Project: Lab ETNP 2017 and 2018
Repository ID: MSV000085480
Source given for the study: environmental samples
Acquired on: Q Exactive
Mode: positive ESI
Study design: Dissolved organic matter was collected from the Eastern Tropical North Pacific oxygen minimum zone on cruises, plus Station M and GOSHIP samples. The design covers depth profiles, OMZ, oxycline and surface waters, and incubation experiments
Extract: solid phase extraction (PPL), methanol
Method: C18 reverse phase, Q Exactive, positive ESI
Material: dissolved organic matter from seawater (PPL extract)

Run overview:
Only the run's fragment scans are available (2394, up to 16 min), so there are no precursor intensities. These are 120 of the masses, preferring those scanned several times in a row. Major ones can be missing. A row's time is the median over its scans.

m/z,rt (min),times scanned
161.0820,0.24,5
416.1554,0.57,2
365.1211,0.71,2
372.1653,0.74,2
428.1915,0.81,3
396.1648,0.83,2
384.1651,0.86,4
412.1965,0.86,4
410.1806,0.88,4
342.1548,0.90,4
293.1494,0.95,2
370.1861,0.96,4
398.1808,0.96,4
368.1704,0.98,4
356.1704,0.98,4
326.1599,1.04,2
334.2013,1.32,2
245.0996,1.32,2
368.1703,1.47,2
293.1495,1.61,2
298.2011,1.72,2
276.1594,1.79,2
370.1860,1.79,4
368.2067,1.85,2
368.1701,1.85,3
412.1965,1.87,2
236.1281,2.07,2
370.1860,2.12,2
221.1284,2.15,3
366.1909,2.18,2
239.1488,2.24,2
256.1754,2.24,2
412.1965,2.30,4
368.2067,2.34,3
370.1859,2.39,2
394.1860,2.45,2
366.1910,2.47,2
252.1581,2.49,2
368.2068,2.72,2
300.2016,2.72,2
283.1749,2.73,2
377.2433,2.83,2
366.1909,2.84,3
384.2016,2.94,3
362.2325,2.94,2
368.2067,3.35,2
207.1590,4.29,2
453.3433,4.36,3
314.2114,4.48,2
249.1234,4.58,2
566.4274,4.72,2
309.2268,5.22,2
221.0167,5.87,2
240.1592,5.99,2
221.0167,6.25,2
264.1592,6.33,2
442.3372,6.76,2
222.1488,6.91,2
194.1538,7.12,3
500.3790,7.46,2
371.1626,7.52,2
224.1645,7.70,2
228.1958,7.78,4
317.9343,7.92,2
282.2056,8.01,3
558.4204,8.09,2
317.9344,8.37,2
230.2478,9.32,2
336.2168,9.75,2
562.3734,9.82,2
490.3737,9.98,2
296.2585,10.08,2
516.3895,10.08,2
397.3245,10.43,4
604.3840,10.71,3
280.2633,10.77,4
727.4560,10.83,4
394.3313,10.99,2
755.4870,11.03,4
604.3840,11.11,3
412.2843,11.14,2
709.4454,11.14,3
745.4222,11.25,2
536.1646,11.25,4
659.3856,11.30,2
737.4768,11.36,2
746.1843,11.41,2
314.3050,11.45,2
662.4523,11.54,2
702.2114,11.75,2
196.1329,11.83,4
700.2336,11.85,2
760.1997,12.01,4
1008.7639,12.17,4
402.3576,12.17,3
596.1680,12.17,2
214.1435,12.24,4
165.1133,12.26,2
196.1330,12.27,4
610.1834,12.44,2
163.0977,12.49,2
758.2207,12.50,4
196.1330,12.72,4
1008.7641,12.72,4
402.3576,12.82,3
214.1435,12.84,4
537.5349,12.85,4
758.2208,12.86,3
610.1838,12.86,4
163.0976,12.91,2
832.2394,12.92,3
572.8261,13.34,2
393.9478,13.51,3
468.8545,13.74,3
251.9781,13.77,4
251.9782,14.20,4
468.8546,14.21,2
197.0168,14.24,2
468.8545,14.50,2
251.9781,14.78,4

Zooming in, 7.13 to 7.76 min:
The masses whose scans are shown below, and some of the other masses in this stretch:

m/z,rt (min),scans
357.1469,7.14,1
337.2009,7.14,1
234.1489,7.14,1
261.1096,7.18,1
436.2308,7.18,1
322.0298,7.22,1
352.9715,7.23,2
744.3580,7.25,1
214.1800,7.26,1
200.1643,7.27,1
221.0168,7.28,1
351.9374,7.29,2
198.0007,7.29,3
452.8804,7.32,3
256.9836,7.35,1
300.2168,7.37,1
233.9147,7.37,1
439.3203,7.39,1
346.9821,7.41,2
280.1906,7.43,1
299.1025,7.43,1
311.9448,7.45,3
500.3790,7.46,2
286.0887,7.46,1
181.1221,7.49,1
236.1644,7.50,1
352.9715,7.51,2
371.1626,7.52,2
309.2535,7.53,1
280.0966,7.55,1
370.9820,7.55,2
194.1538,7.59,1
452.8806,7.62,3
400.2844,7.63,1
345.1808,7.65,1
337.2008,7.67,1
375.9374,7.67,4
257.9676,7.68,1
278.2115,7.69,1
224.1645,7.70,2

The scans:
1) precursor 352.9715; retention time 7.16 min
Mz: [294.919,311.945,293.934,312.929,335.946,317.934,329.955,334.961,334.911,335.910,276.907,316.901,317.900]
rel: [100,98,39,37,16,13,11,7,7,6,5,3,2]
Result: Likely inorganic or metal-containing ion. (p = 0.80)

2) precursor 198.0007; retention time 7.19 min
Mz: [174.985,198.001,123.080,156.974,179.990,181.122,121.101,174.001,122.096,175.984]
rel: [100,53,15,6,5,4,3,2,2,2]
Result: Likely metal adduct ion. (p = 0.51)

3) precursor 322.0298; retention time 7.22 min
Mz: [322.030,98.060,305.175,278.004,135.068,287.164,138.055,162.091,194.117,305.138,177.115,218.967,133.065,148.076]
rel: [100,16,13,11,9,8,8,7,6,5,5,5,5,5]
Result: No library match. No confident formula. Low-mass fragments fit 98.060 C5H8NO+.

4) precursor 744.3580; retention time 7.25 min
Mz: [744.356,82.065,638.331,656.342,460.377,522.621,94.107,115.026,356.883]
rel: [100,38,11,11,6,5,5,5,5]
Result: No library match. Formula candidates: C39H54NO13+ 0.34. Low-mass fragments fit 82.065 C5H8N+.

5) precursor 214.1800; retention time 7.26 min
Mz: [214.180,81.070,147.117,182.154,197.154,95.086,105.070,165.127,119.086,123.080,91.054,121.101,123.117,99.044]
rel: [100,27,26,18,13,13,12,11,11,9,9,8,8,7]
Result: Ion formula C12H24NO2+; adduct and structure open. (p = 1.00).
Peak assignments: 214.180 = precursor; 197.154 = C12H21O2+ (loss of NH3); 182.154 = C11H20NO+ (loss of CH4O); 165.127 = C11H17O+; 147.117 = C11H15+; 123.117 = C9H15+ (loss of C3H9NO2); 121.101 = C9H13+; 119.086 = C9H11+; 105.070 = C8H9+; 99.044 = C5H7O2+; 95.086 = C7H11+; 91.054 = C7H7+; 81.070 = C6H9+

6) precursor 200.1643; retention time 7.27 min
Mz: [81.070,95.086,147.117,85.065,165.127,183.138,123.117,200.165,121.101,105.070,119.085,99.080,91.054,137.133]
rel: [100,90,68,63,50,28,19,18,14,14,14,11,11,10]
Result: Ion formula C11H22NO2+; adduct and structure open. (p = 0.96).
Peak assignments: 200.165 = precursor; 183.138 = C11H19O2+ (loss of NH3); 165.127 = C11H17O+ (loss of H2O + NH3); 147.117 = C11H15+ (loss of 2 H2O + NH3); 137.133 = C10H17+ (loss of CH5NO2); 123.117 = C9H15+ (loss of C2H7NO2); 121.101 = C9H13+; 119.085 = C9H11+; 105.070 = C8H9+; 99.080 = C6H11O+; 95.086 = C7H11+; 91.054 = C7H7+; 85.065 = C5H9O+; 81.070 = C6H9+

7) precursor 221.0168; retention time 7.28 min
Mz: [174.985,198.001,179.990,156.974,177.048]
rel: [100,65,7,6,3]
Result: Likely inorganic or metal-containing ion. (p = 0.80)

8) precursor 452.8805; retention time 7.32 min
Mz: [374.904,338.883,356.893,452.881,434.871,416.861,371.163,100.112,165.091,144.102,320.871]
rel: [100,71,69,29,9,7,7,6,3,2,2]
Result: Likely inorganic or metal-containing ion. (p = 0.80)

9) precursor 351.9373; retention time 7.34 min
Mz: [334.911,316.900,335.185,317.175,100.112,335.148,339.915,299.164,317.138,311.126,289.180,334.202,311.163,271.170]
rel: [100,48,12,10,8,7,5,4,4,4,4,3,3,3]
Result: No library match. Formula candidates: C14H8BrClNO3+ 0.11. Losses from the precursor: NH3 to 334.911, H2O + NH3 to 316.900. Low-mass fragments fit 100.112 C6H14N+.

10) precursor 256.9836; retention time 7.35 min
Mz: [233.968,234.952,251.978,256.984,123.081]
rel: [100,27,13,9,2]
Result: Likely inorganic or metal-containing ion. (p = 0.80)

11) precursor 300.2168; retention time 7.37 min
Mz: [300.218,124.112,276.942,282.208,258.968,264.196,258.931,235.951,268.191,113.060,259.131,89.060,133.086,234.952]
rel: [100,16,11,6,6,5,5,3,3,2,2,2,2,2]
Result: C16H30NO4+; most likely C16H29NO4 as [M+H]+. No structure assigned.

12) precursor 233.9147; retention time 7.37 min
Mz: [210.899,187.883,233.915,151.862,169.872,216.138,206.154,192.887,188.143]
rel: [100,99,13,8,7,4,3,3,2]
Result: Likely inorganic or metal-containing ion. (p = 0.80)

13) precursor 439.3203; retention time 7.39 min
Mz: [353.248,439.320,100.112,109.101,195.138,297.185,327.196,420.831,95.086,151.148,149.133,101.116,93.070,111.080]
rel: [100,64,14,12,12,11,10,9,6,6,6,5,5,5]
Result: Ion formula C29H43O3+; adduct and structure open. (p = 0.97).
Peak assignments: 439.320 = precursor; 353.248 = C24H33O2+ (loss of C5H10O); 327.196 = C21H27O3+; 297.185 = C20H25O2+; 195.138 = C12H19O2+; 151.148 = C11H19+; 149.133 = C11H17+; 111.080 = C7H11O+; 109.101 = C8H13+; 95.086 = C7H11+; 93.070 = C7H9+

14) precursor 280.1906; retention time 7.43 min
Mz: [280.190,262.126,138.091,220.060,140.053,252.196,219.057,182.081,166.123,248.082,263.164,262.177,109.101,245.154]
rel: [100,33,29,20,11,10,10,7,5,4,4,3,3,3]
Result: Ion formula C16H26NO3+; adduct and structure open.

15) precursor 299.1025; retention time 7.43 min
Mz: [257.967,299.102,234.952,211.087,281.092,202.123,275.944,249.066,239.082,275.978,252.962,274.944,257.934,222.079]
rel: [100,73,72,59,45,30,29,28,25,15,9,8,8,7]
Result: Best ion formula, uncertain: C16H15N2O4+.

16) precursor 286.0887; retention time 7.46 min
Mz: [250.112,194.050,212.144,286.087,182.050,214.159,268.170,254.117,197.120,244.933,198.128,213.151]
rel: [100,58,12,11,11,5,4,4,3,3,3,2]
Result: C11H17ClN5S+; most likely C11H16ClN5S as [M+H]+. No structure assigned. (p = 0.72).
Peak assignments: 286.087 = precursor; 254.117 = C11H17ClN5+ (loss of S); 250.112 = C11H16N5S+ (loss of HCl); 194.050 = C7H8N5S+ (loss of C4H9Cl); 182.050 = C6H8N5S+

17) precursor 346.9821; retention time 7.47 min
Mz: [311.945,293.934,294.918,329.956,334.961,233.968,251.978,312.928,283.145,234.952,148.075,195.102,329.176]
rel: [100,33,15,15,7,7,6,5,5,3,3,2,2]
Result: Likely inorganic or metal-containing ion. (p = 0.80)

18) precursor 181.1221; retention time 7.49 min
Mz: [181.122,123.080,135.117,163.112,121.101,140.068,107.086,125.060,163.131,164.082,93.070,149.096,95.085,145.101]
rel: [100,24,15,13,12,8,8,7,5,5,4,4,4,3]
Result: Ion formula C11H17O2+; adduct and structure open. (p = 1.00).
Peak assignments: 181.122 = precursor; 163.112 = C11H15O+ (loss of H2O); 149.096 = C10H13O+ (loss of CH4O); 145.101 = C11H13+ (loss of 2 H2O); 135.117 = C10H15+ (loss of CH2O2); 125.060 = C7H9O2+ (loss of C4H8); 123.080 = C8H11O+ (loss of C3H6O); 121.101 = C9H13+ (loss of C2H4O2); 107.086 = C8H11+ (loss of C3H6O2); 95.085 = C7H11+ (loss of C4H6O2); 93.070 = C7H9+ (loss of C4H8O2)

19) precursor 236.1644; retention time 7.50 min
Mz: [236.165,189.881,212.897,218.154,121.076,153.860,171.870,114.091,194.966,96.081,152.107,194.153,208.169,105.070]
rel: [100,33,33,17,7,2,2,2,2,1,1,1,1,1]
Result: Best ion formula, uncertain: C14H22NO2+.

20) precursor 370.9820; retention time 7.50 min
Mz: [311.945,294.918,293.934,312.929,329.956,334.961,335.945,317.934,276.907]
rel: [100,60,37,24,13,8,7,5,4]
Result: Likely inorganic or metal-containing ion. (p = 0.80)

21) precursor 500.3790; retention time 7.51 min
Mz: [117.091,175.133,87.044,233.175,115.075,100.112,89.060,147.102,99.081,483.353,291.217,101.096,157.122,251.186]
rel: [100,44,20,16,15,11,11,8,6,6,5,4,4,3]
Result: [M+NH4]+ of C24H50O9, probably PPG (8), CC(O)COC(C)COC(C)COC(C)COC(C)COC(C)COC(C)COC(C)CO. (p = 0.75). Class: Organooxygen compounds.
Peak assignments: 483.353 = C24H51O9+ (loss of NH3); 233.175 = C12H25O4+; 175.133 = C9H19O3+; 147.102 = C7H15O3+ (*COC(C)COC(C)CO); 117.091 = C6H13O2+; 115.075 = C6H11O2+; 101.096 = C6H13O+; 99.081 = C6H11O+; 89.060 = C4H9O2+ (*COC(C)CO); 87.044 = C4H7O2+
Chance of each structure for C24H50O9 [M+NH4]+: PPG (8), CC(O)COC(C)COC(C)COC(C)COC(C)COC(C)COC(C)COC(C)CO: 0.75; OCCCOCCCOCCCOCCCOCCCOCCCOCCCOCCCO: 0.05; CC(O)COC(C)COC(C)COC(C)COCC(C)OCC(C)OCC(C)OCC(C)O: 0.04; something else: 0.16

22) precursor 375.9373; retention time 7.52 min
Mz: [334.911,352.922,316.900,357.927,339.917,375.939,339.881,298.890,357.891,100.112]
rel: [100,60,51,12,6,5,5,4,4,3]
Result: Likely inorganic or metal-containing ion. (p = 0.80)

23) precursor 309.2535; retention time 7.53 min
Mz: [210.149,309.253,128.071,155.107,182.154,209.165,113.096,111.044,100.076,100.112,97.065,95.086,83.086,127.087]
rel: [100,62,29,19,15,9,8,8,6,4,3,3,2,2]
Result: C18H33N2O2+; most likely C18H32N2O2 as [M+H]+. No structure assigned. (p = 0.96).
Peak assignments: 309.253 = precursor; 210.149 = C12H20NO2+ (loss of C6H13N); 209.165 = C12H21N2O+; 182.154 = C11H20NO+; 155.107 = C9H15O2+; 128.071 = C6H10NO2+; 113.096 = C7H13O+; 111.044 = C6H7O2+; 100.076 = C5H10NO+
Chance of each structure for C18H32N2O2 [M+H]+: N,N'-dicyclohexylhexanediamide, O=C(CCCCC(=O)NC1CCCCC1)NC1CCCCC1: 0.48; N,N'-bis[(E)-hex-1-enyl]hexanediamide, CCCCC=CNC(=O)CCCCC(=O)NC=CCCCC: 0.03; something else: 0.49

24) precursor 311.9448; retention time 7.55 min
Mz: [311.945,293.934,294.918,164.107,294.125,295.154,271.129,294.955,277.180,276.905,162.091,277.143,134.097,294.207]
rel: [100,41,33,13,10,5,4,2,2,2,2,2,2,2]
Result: Likely inorganic or metal-containing ion. (p = 0.80)

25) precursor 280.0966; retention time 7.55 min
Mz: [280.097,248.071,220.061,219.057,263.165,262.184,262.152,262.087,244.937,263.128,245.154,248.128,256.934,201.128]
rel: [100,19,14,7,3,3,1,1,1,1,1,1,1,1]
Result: Best ion formula, uncertain: C17H14NO3+.

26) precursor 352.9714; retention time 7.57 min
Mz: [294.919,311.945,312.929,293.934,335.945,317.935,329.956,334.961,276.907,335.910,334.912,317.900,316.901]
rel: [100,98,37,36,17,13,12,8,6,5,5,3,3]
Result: Likely inorganic or metal-containing ion. (p = 0.80)

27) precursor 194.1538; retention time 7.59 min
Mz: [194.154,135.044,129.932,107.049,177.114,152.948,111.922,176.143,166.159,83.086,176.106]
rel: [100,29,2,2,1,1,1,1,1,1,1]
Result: Best ion formula, uncertain: C12H20NO+.

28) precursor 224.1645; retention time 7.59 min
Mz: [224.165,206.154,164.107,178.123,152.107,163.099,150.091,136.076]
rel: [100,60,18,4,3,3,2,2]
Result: C13H22NO2+; most likely C13H21NO2 as [M+H]+. No structure assigned. (p = 0.86).
Peak assignments: 224.165 = precursor; 206.154 = C13H20NO+ (loss of H2O); 178.123 = C11H16NO+ (loss of C2H6O); 164.107 = C10H14NO+ (loss of C3H8O); 152.107 = C9H14NO+ (loss of C4H8O); 150.091 = C9H12NO+ (loss of C4H10O)

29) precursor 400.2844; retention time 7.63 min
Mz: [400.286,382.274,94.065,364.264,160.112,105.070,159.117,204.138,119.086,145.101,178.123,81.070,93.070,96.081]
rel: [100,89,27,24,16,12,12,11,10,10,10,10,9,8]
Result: C25H38NO3+; most likely C25H37NO3 as [M+H]+. No structure assigned. (p = 0.83).
Peak assignments: 400.286 = precursor; 382.274 = C25H36NO2+ (loss of H2O); 364.264 = C25H34NO+ (loss of 2 H2O); 204.138 = C13H18NO+; 178.123 = C11H16NO+; 160.112 = C11H14N+; 159.117 = C12H15+; 145.101 = C11H13+; 119.086 = C9H11+; 105.070 = C8H9+; 96.081 = C6H10N+; 94.065 = C6H8N+; 93.070 = C7H9+; 81.070 = C6H9+

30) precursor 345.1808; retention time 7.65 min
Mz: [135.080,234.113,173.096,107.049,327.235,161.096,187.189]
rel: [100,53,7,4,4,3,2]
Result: Ion formula C19H25N2O4+; adduct and structure open. (p = 0.97).
Peak assignments: 234.113 = C13H16NO3+; 173.096 = C12H13O+; 135.080 = C9H11O+; 107.049 = C7H7O+

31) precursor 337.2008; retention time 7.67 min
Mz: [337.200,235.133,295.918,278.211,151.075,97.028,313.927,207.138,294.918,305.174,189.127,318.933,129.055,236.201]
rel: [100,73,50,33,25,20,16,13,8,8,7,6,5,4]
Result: Best ion formula, uncertain: C19H29O5+. (p = 0.89).
Peak assignments: 337.200 = precursor; 305.174 = C18H25O4+ (loss of CH4O); 235.133 = C14H19O3+; 207.138 = C13H19O2+; 189.127 = C13H17O+; 151.075 = C9H11O2+; 129.055 = C6H9O3+; 97.028 = C5H5O2+

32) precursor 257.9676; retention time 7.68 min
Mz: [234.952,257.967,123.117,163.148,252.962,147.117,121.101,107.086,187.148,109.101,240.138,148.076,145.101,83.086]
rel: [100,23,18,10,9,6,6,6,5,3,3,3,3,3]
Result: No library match. No confident formula.

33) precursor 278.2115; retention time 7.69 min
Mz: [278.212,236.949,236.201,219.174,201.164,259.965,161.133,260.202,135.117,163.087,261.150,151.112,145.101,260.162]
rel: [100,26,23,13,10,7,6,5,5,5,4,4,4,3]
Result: C17H28NO2+; most likely C17H27NO2 as [M+H]+. No structure assigned. (p = 0.85).
Peak assignments: 278.212 = precursor; 260.202 = C17H26NO+ (loss of H2O); 236.201 = C15H26NO+ (loss of C2H2O); 219.174 = C15H23O+ (loss of C2H5NO); 201.164 = C15H21+ (loss of C2H7NO2); 161.133 = C12H17+; 151.112 = C10H15O+; 145.101 = C11H13+; 135.117 = C10H15+

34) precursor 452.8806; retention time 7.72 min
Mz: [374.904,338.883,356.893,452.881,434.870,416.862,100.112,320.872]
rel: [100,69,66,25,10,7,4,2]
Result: Likely inorganic or metal-containing ion. (p = 0.80)

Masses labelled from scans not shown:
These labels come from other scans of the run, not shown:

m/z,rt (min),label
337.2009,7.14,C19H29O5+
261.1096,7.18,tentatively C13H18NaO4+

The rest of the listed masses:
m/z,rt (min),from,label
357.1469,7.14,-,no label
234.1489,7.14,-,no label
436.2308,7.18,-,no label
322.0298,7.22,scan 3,no label
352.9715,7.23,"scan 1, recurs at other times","probably an inorganic or metal-containing ion (perhaps background, or a peak's tail)"
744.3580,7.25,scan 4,no label
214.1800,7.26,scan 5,C12H24NO2+
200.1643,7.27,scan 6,C11H22NO2+
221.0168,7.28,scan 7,probably an inorganic or metal-containing ion
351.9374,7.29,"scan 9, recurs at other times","no label (perhaps background, or a peak's tail)"
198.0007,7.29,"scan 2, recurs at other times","probably a metal adduct ion (perhaps background, or a peak's tail)"
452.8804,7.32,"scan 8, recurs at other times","probably an inorganic or metal-containing ion (perhaps background, or a peak's tail)"
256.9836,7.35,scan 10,probably an inorganic or metal-containing ion
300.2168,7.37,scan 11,probably C16H29NO4 [M+H]+
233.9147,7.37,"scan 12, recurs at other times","probably an inorganic or metal-containing ion (perhaps background, or a peak's tail)"
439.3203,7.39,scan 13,C29H43O3+
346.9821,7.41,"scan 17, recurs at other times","probably an inorganic or metal-containing ion (perhaps background, or a peak's tail)"
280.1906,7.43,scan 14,probably C16H26NO3+
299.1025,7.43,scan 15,tentatively C16H15N2O4+
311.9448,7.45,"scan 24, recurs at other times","probably an inorganic or metal-containing ion (perhaps background, or a peak's tail)"
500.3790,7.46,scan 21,"likely PPG (8), C24H50O9 [M+NH4]+, usually a lab contaminant"
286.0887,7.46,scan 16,probably C11H16ClN5S [M+H]+
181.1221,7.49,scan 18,C11H17O2+
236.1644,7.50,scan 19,tentatively C14H22NO2+
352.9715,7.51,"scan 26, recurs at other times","probably an inorganic or metal-containing ion (perhaps background, or a peak's tail)"
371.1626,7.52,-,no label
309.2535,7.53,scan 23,probably C18H32N2O2 [M+H]+
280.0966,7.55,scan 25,tentatively C17H14NO3+
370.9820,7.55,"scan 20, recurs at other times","probably an inorganic or metal-containing ion (perhaps background, or a peak's tail)"
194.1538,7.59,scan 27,tentatively C12H20NO+
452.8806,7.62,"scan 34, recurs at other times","probably an inorganic or metal-containing ion (perhaps background, or a peak's tail)"
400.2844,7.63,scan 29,probably C25H37NO3 [M+H]+
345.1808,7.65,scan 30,C19H25N2O4+
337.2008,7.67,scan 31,tentatively C19H29O5+
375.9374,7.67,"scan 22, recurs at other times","probably an inorganic or metal-containing ion (perhaps background, or a peak's tail)"
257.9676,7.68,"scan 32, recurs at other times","no label (perhaps background, or a peak's tail)"
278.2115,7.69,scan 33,probably C17H27NO2 [M+H]+
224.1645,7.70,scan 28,probably C13H21NO2 [M+H]+